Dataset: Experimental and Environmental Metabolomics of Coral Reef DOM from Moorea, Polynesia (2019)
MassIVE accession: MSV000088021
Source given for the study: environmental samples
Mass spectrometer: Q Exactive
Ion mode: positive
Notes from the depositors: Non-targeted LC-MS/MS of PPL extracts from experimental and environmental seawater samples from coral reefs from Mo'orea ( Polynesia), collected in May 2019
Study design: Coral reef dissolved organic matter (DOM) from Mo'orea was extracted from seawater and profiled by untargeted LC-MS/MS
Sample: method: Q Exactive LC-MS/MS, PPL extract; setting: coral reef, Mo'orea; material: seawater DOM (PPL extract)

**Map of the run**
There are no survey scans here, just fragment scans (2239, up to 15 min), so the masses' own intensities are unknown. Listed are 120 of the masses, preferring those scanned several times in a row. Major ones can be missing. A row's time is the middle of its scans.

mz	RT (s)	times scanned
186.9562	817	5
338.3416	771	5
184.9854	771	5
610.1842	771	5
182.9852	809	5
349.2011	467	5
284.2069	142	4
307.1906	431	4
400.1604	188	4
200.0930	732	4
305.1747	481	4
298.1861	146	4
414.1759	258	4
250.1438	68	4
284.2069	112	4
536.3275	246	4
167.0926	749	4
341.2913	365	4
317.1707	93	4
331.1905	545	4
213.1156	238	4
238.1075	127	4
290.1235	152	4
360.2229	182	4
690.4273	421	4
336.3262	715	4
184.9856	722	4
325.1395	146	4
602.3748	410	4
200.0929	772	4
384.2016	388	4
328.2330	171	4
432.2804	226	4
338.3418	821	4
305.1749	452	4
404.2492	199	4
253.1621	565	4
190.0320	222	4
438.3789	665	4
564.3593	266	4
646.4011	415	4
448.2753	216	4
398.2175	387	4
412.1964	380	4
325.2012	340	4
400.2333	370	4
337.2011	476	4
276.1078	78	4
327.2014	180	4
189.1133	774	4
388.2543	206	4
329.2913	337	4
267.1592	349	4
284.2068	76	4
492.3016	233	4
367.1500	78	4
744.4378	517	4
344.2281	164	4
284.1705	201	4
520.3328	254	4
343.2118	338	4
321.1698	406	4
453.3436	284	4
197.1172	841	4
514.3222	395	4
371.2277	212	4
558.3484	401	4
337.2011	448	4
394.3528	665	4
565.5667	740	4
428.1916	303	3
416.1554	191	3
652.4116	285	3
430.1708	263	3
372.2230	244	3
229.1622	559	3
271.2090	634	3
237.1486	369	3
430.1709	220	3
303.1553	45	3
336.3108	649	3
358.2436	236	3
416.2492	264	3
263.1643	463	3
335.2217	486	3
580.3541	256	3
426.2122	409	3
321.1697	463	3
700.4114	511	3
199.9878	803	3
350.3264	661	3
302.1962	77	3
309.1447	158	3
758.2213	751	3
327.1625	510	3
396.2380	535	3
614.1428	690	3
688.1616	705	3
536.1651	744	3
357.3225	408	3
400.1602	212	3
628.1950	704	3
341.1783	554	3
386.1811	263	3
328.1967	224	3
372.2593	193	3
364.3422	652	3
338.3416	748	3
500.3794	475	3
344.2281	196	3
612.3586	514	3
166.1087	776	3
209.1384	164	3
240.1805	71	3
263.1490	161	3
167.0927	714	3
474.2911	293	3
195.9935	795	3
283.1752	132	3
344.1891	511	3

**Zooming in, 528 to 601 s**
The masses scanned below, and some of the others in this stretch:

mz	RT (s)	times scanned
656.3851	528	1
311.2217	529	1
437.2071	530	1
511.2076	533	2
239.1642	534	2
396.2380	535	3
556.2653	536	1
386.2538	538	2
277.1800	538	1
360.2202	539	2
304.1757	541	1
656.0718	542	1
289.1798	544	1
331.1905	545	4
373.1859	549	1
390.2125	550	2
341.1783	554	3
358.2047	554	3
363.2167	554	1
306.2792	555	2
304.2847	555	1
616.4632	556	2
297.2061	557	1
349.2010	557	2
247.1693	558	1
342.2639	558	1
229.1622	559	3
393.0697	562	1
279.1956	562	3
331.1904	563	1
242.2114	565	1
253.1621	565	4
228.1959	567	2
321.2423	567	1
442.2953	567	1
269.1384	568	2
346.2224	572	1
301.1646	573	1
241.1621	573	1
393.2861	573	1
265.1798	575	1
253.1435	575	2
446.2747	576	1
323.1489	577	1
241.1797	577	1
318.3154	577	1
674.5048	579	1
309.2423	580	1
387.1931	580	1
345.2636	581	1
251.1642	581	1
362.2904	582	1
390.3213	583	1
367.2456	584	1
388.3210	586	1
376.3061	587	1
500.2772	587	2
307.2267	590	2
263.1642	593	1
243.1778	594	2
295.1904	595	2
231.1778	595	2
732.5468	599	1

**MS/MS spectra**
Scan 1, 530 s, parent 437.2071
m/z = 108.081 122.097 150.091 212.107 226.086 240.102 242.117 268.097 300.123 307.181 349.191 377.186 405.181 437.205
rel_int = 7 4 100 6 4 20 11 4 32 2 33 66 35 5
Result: Ion C25H29N2O5+, likely [M+H]+ of C25H28N2O5; structure open.
Peaks:
  437.205 = precursor
  405.181 = C24H25N2O4+ (CH4O lost)
  377.186 = C23H25N2O3+ (C2H4O2 lost)
  349.191 = C22H25N2O2+ (C3H4O3 lost)
  300.123 = C17H18NO4+ (C8H11NO lost)
  268.097 = C16H14NO3+ (C9H15NO2 lost)
  242.117 = C15H16NO2+ (C10H13NO3 lost)
  240.102 = C15H14NO2+ (C10H15NO3 lost)
  212.107 = C14H14NO+
  150.091 = C9H12NO+
  108.081 = C7H10N+

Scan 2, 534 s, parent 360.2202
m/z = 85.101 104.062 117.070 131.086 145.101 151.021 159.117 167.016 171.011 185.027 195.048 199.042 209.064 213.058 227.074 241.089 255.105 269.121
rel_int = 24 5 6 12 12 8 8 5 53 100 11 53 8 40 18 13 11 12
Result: Ion C18H34NO4S+, likely [M+NH4]+ of C18H30O4S; structure open.
Peaks:
  195.048 = C10H11O2S+
  185.027 = C8H9O3S+
  171.011 = C7H7O3S+
  167.016 = C8H7O2S+
  159.117 = C12H15+
  151.021 = C8H7OS+
  145.101 = C11H13+
  131.086 = C10H11+
  117.070 = C9H9+
  85.101 = C6H13+

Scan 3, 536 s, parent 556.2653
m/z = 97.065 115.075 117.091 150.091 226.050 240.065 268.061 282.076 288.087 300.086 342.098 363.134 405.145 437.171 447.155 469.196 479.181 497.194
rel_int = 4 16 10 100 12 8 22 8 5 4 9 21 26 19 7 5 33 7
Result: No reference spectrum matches. Tentative formulas, best first: C29H38N3O8+ 0.44. By mass alone: 150.091 C9H12NO+, 117.091 C6H13O2+, 115.075 C6H11O2+.

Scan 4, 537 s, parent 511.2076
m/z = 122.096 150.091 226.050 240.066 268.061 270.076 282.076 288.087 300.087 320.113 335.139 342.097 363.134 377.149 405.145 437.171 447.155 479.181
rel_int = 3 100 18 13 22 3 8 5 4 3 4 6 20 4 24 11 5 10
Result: Ion C27H31N2O8+, likely [M+H]+ of C27H30N2O8; structure open.
Peaks:
  479.181 = C26H27N2O7+ (CH4O lost)
  447.155 = C25H23N2O6+
  437.171 = C24H25N2O6+ (C3H6O2 lost)
  405.145 = C23H21N2O5+ (C4H10O3 lost)
  363.134 = C21H19N2O4+ (C6H12O4 lost)
  342.097 = C18H16NO6+ (C9H15NO2 lost)
  288.087 = C15H14NO5+
  282.076 = C16H12NO4+
  268.061 = C15H10NO4+
  240.066 = C14H10NO3+
  226.050 = C13H8NO3+
  150.091 = C9H12NO+

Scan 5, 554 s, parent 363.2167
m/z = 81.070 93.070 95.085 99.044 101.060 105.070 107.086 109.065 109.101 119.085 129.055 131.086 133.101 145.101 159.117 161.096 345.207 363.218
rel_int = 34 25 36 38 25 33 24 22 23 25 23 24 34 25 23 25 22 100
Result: Ion C21H31O5+, likely [M+H]+ of C21H30O5; structure open. This scan alone may not settle the call.
Peaks:
  363.218 = precursor
  345.207 = C21H29O4+ (H2O lost)
  161.096 = C11H13O+
  159.117 = C12H15+
  145.101 = C11H13+
  133.101 = C10H13+
  131.086 = C10H11+
  129.055 = C6H9O3+
  119.085 = C9H11+
  109.101 = C8H13+
  109.065 = C7H9O+
  107.086 = C8H11+
  105.070 = C8H9+
  101.060 = C5H9O2+
  99.044 = C5H7O2+
  95.085 = C7H11+
  93.070 = C7H9+
  81.070 = C6H9+

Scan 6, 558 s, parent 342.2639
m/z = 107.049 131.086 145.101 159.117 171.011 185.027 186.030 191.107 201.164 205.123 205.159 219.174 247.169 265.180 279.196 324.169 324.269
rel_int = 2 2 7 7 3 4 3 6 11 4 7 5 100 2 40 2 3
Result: Ion C19H36NO4+, likely [M+NH4]+ of C19H32O4; structure open.
Peaks:
  279.196 = C17H27O3+
  247.169 = C16H23O2+
  159.117 = C12H15+
  145.101 = C11H13+

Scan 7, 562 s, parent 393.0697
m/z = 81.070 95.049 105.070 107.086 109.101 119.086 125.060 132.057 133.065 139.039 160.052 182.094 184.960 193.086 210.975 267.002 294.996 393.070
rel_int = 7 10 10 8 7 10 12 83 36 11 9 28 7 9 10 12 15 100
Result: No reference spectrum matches. Tentative formulas, best first: C13H18N2O10P+ 0.26; C19H22BrO4+ 0.26. By mass alone: 139.039 C7H7O3+, 125.060 C7H9O2+, 119.086 C9H11+, 109.101 C8H13+, 107.086 C8H11+, 105.070 C8H9+, 95.049 C6H7O+, 81.070 C6H9+.

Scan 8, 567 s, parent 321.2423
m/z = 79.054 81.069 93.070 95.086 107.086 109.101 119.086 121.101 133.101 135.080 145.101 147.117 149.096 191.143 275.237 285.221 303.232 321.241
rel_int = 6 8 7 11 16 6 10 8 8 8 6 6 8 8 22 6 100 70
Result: Tentatively 12,15-Epoxy-13,14-dimethyloctadeca-12,14,16-trienoic acid, CC=Cc1oc(CCCCCCCCCCC(=O)O)c(C)c1C or a related isomer (C20H32O3, [M+H]+).
Peaks:
  321.241 = precursor
  303.232 = C20H31O2+ (H2O lost)
  285.221 = C20H29O+ (2 H2O lost)
  275.237 = C19H31O+ (CH2O2 lost)
  191.143 = C13H19O+ (C7H14O2 lost)
  149.096 = C10H13O+ (C10H20O2 lost)
  147.117 = C11H15+ (C9H18O3 lost)
  145.101 = C11H13+ (C9H20O3 lost)
  135.080 = C9H11O+ (C11H22O2 lost)
  133.101 = C10H13+ (C10H20O3 lost)
  121.101 = C9H13+
  119.086 = C9H11+
  109.101 = C8H13+
  107.086 = C8H11+
  95.086 = C7H11+
  93.070 = C7H9+
  81.069 = C6H9+
  79.054 = C6H7+

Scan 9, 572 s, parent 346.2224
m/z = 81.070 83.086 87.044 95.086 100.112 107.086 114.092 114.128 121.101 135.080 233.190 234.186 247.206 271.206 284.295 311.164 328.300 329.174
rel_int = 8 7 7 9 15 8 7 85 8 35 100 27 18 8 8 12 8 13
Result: Best ion formula, uncertain: C17H32NO6+. This scan alone may not settle the call.
Peaks:
  234.186 = C15H24NO+
  233.190 = C16H25O+
  135.080 = C9H11O+
  121.101 = C9H13+
  107.086 = C8H11+
  95.086 = C7H11+
  87.044 = C4H7O2+
  83.086 = C6H11+
  81.070 = C6H9+

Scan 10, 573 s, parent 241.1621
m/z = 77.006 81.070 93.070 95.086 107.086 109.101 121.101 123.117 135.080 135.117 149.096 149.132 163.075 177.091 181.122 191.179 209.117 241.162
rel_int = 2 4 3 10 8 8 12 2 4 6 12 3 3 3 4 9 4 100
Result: Ion C14H25OS+, likely [M+H]+ of C14H24OS; structure open. This scan alone may not settle the call.
Peaks:
  241.162 = precursor
  191.179 = C14H23+ (H2OS lost)
  149.132 = C11H17+ (C3H8OS lost)
  149.096 = C10H13O+
  135.117 = C10H15+ (C4H10OS lost)
  135.080 = C9H11O+
  123.117 = C9H15+ (C5H10OS lost)
  121.101 = C9H13+ (C5H12OS lost)
  109.101 = C8H13+ (C6H12OS lost)
  107.086 = C8H11+ (C6H14OS lost)
  95.086 = C7H11+ (C7H14OS lost)
  93.070 = C7H9+ (C7H16OS lost)
  81.070 = C6H9+ (C8H16OS lost)
  77.006 = C2H5OS+ (C12H20 lost)

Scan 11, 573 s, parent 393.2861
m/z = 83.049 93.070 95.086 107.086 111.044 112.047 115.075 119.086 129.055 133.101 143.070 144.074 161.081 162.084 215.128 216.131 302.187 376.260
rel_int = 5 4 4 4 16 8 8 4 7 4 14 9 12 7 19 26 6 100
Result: Best ion formula, uncertain: C21H37N4O3+. This scan alone may not settle the call.
Peaks:
  376.260 = C21H34N3O3+ (NH3 lost)
  143.070 = C7H11O3+
  129.055 = C6H9O3+
  115.075 = C6H11O2+
  111.044 = C6H7O2+
  107.086 = C8H11+
  83.049 = C5H7O+

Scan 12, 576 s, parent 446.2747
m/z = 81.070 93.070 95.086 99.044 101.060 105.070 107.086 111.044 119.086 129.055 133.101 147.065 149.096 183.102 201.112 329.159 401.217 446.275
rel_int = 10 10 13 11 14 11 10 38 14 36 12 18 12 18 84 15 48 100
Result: Ion C22H40NO8+, likely [M+NH4]+ of C22H36O8; structure open.
Peaks:
  446.275 = precursor
  401.217 = C20H33O8+ (C2H7N lost)
  329.159 = C16H25O7+ (C6H15NO lost)
  201.112 = C10H17O4+
  183.102 = C10H15O3+
  149.096 = C10H13O+
  147.065 = C6H11O4+
  133.101 = C10H13+
  129.055 = C6H9O3+
  119.086 = C9H11+
  111.044 = C6H7O2+
  107.086 = C8H11+
  105.070 = C8H9+
  101.060 = C5H9O2+
  99.044 = C5H7O2+
  95.086 = C7H11+
  93.070 = C7H9+
  81.070 = C6H9+

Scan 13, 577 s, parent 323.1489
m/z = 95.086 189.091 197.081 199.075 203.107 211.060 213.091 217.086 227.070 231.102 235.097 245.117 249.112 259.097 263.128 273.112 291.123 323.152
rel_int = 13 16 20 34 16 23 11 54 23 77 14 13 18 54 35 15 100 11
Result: Tentatively COC(=O)CCC(C)=CCC1=C(C)C(=O)C(OC)=C(OC)C1=O or a related isomer (C17H22O6, [M+H]+).
Peaks:
  323.152 = precursor
  291.123 = C16H19O5+ (CH4O lost)
  273.112 = C16H17O4+
  263.128 = C15H19O4+ (C2H4O2 lost)
  259.097 = C15H15O4+
  249.112 = C14H17O4+ (C3H6O2 lost)
  245.117 = C15H17O3+ (C2H6O3 lost)
  235.097 = C13H15O4+ (C4H8O2 lost)
  231.102 = C14H15O3+ (C3H8O3 lost)
  227.070 = C14H11O3+
  217.086 = C13H13O3+ (C4H10O3 lost)
  213.091 = C14H13O2+
  211.060 = C10H11O5+ (C7H12O lost)
  203.107 = C13H15O2+ (C4H8O4 lost)
  197.081 = C10H13O4+ (C7H10O2 lost)
  189.091 = C12H13O2+ (C5H10O4 lost)
  95.086 = C7H11+
Candidates for C17H22O6 [M+H]+, with the chance of each:
  COC(=O)CCC(C)=CCC1=C(C)C(=O)C(OC)=C(OC)C1=O 35%
  COC(=O)C1CCC(C2=C(C)C(=O)C(OC)=C(OC)C2=O)CC1 3%
  none of these 62%

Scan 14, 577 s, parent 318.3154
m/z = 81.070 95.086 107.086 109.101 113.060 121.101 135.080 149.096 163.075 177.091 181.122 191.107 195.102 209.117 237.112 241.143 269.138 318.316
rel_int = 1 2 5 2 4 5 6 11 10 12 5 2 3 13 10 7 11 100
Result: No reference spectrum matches. No confident formula. By mass alone: 121.101 C9H13+, 113.060 C6H9O2+, 109.101 C8H13+, 107.086 C8H11+, 95.086 C7H11+, 81.070 C6H9+.

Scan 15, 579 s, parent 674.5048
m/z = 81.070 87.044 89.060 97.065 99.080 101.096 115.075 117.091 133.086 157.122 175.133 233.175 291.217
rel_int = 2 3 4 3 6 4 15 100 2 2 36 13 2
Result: Likely PPG (11), CC(O)COC(C)COC(C)COC(C)COC(C)COC(C)COC(C)COC(C)COC(C)COC(C)COC(C)CO (C33H68O12, [M+NH4]+). Likely class: Organooxygen compounds.
Peaks:
  233.175 = C12H25O4+
  175.133 = C9H19O3+
  117.091 = C6H13O2+
  115.075 = C6H11O2+
  101.096 = C6H13O+
  99.080 = C6H11O+
  89.060 = C4H9O2+ (*COC(C)CO)
Candidates for C33H68O12 [M+NH4]+, with the chance of each:
  PPG (11), CC(O)COC(C)COC(C)COC(C)COC(C)COC(C)COC(C)COC(C)COC(C)COC(C)COC(C)CO 71%
  none of these 29%

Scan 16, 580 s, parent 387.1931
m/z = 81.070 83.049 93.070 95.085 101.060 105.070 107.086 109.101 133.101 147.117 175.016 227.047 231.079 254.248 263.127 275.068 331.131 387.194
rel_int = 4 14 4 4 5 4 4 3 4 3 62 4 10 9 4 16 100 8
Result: Ion C21H27N2O5+, likely [M+H]+ of C21H26N2O5; structure open.

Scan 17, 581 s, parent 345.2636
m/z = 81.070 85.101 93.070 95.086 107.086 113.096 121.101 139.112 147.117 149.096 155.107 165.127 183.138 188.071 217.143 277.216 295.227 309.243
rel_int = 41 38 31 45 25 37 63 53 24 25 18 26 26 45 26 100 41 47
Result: A weak lead: FA 18:1;O3 methyl ester, C19H36O5, [M+H]+.
Peaks:
  309.243 = C19H33O3+ (2 H2O lost)
  295.227 = C18H31O3+
  277.216 = C18H29O2+
  217.143 = C11H21O4+ (C8H16O lost)
  183.138 = C11H19O2+ (C8H18O3 lost)
  165.127 = C11H17O+
  155.107 = C9H15O2+ (C10H22O3 lost)
  149.096 = C10H13O+
  147.117 = C11H15+
  139.112 = C9H15O+
  121.101 = C9H13+
  113.096 = C7H13O+
  107.086 = C8H11+
  95.086 = C7H11+
  93.070 = C7H9+
  85.101 = C6H13+
  81.070 = C6H9+

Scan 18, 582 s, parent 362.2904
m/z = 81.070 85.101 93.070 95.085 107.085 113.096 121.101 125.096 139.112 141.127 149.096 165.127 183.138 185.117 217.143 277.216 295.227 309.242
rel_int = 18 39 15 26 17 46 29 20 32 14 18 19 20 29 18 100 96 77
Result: Comes out with scan 17, and together they fit one molecule, C19H36O5, as [M+H]+ there and [M+NH4]+ here. A weak lead: FA 18:1;O3 methyl ester, C19H36O5, [M+NH4]+.
Peaks:
  309.242 = C19H33O3+ (2 H2O + NH3 lost)
  295.227 = C18H31O3+
  277.216 = C18H29O2+
  217.143 = C11H21O4+ (C8H19NO lost)
  185.117 = C10H17O3+
  183.138 = C11H19O2+
  165.127 = C11H17O+
  149.096 = C10H13O+
  141.127 = C9H17O+
  139.112 = C9H15O+
  125.096 = C8H13O+
  121.101 = C9H13+
  113.096 = C7H13O+
  107.085 = C8H11+
  95.085 = C7H11+
  93.070 = C7H9+
  85.101 = C6H13+
  81.070 = C6H9+

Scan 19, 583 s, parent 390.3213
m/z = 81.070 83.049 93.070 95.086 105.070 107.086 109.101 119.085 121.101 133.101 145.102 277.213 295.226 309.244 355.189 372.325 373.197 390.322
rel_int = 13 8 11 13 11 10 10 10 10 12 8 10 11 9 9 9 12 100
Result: Best ion formula, uncertain: C21H44NO5+. This scan alone may not settle the call.
Peaks:
  390.322 = precursor
  309.244 = C19H33O3+
  295.226 = C18H31O3+
  145.102 = C11H13+
  133.101 = C10H13+
  121.101 = C9H13+
  119.085 = C9H11+
  109.101 = C8H13+
  107.086 = C8H11+
  105.070 = C8H9+
  95.086 = C7H11+
  93.070 = C7H9+
  83.049 = C5H7O+
  81.070 = C6H9+

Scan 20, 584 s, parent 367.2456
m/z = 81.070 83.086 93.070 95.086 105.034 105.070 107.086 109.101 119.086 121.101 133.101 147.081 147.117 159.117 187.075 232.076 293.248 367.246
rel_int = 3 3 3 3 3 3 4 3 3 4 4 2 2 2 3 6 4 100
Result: Appears at about the same time as scan 17, and together they fit one molecule, C19H36O5, as [M+H]+ there and [M+Na]+ here. So this ion is probably C19H36NaO5+.
Peaks:
  367.246 = precursor
  293.248 = C19H33O2+
  159.117 = C12H15+
  147.117 = C11H15+
  147.081 = C10H11O+
  133.101 = C10H13+
  121.101 = C9H13+
  119.086 = C9H11+
  109.101 = C8H13+
  107.086 = C8H11+
  105.070 = C8H9+
  105.034 = C7H5O+
  95.086 = C7H11+
  93.070 = C7H9+
  83.086 = C6H11+
  81.070 = C6H9+

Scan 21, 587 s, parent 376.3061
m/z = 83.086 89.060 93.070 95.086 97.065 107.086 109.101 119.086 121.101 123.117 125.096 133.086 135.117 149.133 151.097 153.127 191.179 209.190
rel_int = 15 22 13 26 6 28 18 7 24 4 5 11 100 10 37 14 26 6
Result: Ion C20H42NO5+, likely [M+NH4]+ of C20H38O5; structure open.
Peaks:
  191.179 = C14H23+
  153.127 = C10H17O+
  151.097 = C6H15O4+
  149.133 = C11H17+
  135.117 = C10H15+
  125.096 = C8H13O+
  121.101 = C9H13+
  119.086 = C9H11+
  109.101 = C8H13+
  107.086 = C8H11+
  97.065 = C6H9O+
  95.086 = C7H11+
  93.070 = C7H9+
  83.086 = C6H11+

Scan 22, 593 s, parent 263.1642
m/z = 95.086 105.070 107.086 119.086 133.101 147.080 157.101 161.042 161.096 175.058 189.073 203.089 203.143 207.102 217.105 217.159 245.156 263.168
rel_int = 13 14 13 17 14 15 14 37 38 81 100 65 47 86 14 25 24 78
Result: The ion is C16H23O3+.
Peaks:
  217.159 = C15H21O+ (CH2O2 lost)
  207.102 = C12H15O3+ (C4H8 lost)
  203.143 = C14H19O+ (C2H4O2 lost)
  161.096 = C11H13O+ (C5H10O2 lost)
  157.101 = C12H13+ (C4H10O3 lost)
  147.080 = C10H11O+ (C6H12O2 lost)
  133.101 = C10H13+ (C6H10O3 lost)
  119.086 = C9H11+ (C7H12O3 lost)
  107.086 = C8H11+ (C8H12O3 lost)
  105.070 = C8H9+ (C8H14O3 lost)
  95.086 = C7H11+ (C9H12O3 lost)

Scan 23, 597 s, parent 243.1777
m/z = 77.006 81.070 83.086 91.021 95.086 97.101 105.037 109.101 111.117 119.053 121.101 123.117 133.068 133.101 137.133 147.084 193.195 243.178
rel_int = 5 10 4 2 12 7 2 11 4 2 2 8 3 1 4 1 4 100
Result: Ion C14H27OS+, likely [M+H]+ of C14H26OS; structure open.
Peaks:
  243.178 = precursor
  193.195 = C14H25+ (H2OS lost)
  147.084 = C7H15OS+ (C7H12 lost)
  137.133 = C10H17+ (C4H10OS lost)
  133.101 = C10H13+
  133.068 = C6H13OS+ (C8H14 lost)
  123.117 = C9H15+ (C5H12OS lost)
  121.101 = C9H13+
  119.053 = C5H11OS+ (C9H16 lost)
  111.117 = C8H15+ (C6H12OS lost)
  109.101 = C8H13+ (C6H14OS lost)
  105.037 = C4H9OS+ (C10H18 lost)
  97.101 = C7H13+ (C7H14OS lost)
  95.086 = C7H11+ (C7H16OS lost)
  91.021 = C3H7OS+ (C11H20 lost)
  83.086 = C6H11+ (C8H16OS lost)
  81.070 = C6H9+ (C8H18OS lost)
  77.006 = C2H5OS+ (C12H22 lost)

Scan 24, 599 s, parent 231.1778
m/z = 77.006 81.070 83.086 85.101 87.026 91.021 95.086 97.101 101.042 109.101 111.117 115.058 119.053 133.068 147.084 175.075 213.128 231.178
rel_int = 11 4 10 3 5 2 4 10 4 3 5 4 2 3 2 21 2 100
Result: Ion C13H27OS+, likely [M+H]+ of C13H26OS; structure open. This scan alone may not settle the call.
Peaks:
  231.178 = precursor
  147.084 = C7H15OS+ (C6H12 lost)
  133.068 = C6H13OS+ (C7H14 lost)
  119.053 = C5H11OS+ (C8H16 lost)
  115.058 = C6H11S+ (C7H16O lost)
  111.117 = C8H15+ (C5H12OS lost)
  109.101 = C8H13+
  101.042 = C5H9S+ (C8H18O lost)
  97.101 = C7H13+ (C6H14OS lost)
  95.086 = C7H11+
  91.021 = C3H7OS+ (C10H20 lost)
  87.026 = C4H7S+ (C9H20O lost)
  85.101 = C6H13+ (C7H14OS lost)
  83.086 = C6H11+ (C7H16OS lost)
  81.070 = C6H9+
  77.006 = C2H5OS+ (C11H22 lost)

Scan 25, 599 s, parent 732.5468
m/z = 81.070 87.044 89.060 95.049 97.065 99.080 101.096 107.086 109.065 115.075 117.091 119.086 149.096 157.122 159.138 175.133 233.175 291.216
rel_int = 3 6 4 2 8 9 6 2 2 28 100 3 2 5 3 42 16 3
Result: [M+NH4]+ of C36H74O13; best candidate, uncertain: PPG (12), CC(O)COC(C)COC(C)COC(C)COC(C)COC(C)COC(C)COC(C)COC(C)COC(C)COC(C)COC(C)CO. Likely class: Organooxygen compounds.
Peaks:
  233.175 = C12H25O4+
  175.133 = C9H19O3+
  157.122 = C9H17O2+
  117.091 = C6H13O2+
  115.075 = C6H11O2+
  101.096 = C6H13O+
  99.080 = C6H11O+
  97.065 = C6H9O+
  87.044 = C4H7O2+
Candidates for C36H74O13 [M+NH4]+, with the chance of each:
  PPG (12), CC(O)COC(C)COC(C)COC(C)COC(C)COC(C)COC(C)COC(C)COC(C)COC(C)COC(C)COC(C)CO 68%
  OCCCOCCCOCCCOCCCOCCCOCCCOCCCOCCCOCCCOCCCOCCCOCCCO 5%
  none of these 27%

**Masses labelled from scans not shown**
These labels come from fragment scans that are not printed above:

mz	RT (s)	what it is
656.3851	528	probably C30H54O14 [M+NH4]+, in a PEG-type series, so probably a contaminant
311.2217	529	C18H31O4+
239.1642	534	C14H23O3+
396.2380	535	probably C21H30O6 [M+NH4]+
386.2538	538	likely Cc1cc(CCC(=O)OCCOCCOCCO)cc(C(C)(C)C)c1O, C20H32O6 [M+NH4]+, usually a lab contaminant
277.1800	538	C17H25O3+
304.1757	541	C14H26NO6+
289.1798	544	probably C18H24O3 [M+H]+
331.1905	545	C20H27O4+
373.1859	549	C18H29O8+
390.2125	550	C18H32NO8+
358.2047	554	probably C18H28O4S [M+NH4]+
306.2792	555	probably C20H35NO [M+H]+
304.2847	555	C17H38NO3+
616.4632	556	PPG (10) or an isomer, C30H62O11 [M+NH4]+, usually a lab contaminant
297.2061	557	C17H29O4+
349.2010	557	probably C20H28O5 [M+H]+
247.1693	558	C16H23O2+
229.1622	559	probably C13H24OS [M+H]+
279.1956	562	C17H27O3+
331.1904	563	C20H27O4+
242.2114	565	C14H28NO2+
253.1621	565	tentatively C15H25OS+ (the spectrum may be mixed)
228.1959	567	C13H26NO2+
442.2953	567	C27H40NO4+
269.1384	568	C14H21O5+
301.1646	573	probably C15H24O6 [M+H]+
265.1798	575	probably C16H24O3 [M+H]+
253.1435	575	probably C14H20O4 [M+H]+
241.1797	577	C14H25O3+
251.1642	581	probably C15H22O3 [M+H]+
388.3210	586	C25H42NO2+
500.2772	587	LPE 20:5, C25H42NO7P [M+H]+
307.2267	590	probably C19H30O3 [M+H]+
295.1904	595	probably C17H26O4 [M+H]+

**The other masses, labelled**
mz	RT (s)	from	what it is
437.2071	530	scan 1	probably C25H28N2O5 [M+H]+
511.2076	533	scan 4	probably C27H30N2O8 [M+H]+
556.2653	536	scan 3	not assigned
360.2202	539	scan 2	probably C18H30O4S [M+NH4]+
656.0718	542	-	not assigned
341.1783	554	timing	probably [M+H]+ of the molecule that gives 358.2047 (C18H28O4S)
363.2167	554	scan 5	probably C21H30O5 [M+H]+
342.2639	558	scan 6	probably C19H32O4 [M+NH4]+
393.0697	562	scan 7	not assigned
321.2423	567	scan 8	tentatively 12,15-Epoxy-13,14-dimethyloctadeca-12,14,16-trienoic acid or an isomer, C20H32O3 [M+H]+
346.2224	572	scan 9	tentatively C17H32NO6+
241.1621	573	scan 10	probably C14H24OS [M+H]+
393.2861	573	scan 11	tentatively C21H37N4O3+
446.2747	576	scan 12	probably C22H36O8 [M+NH4]+
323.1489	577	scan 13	tentatively COC(=O)CCC(C)=CCC1=C(C)C(=O)C(OC)=C(OC)C1=O or an isomer, C17H22O6 [M+H]+
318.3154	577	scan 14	not assigned
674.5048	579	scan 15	likely PPG (11), C33H68O12 [M+NH4]+, usually a lab contaminant
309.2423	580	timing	probably [M+H-2H2O]+ of the molecule that gives 345.2636 (tentatively FA 18:1;O3 methyl ester)
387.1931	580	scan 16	probably C21H26N2O5 [M+H]+
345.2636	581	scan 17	tentatively FA 18:1;O3 methyl ester, C19H36O5 [M+H]+
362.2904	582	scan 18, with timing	probably [M+NH4]+ of the molecule that gives 345.2636 (tentatively FA 18:1;O3 methyl ester)
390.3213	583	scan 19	tentatively C21H44NO5+
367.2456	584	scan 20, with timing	probably [M+Na]+ of the molecule that gives 345.2636 (tentatively FA 18:1;O3 methyl ester)
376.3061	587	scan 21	probably C20H38O5 [M+NH4]+
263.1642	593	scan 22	C16H23O3+
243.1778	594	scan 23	probably C14H26OS [M+H]+
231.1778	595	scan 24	probably C13H26OS [M+H]+
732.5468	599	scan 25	tentatively PPG (12), C36H74O13 [M+NH4]+, usually a lab contaminant

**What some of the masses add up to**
- At 554 s, 2 masses probably come from one molecule, C18H28O4S: 358.2047 [M+NH4]+ and 341.1783 [M+H]+.
- At 581 s, 4 masses probably come from one molecule, tentatively FA 18:1;O3 methyl ester (C19H36O5): 345.2636 [M+H]+, 367.2456 [M+Na]+, 362.2904 [M+NH4]+ and 309.2423 [M+H-2H2O]+.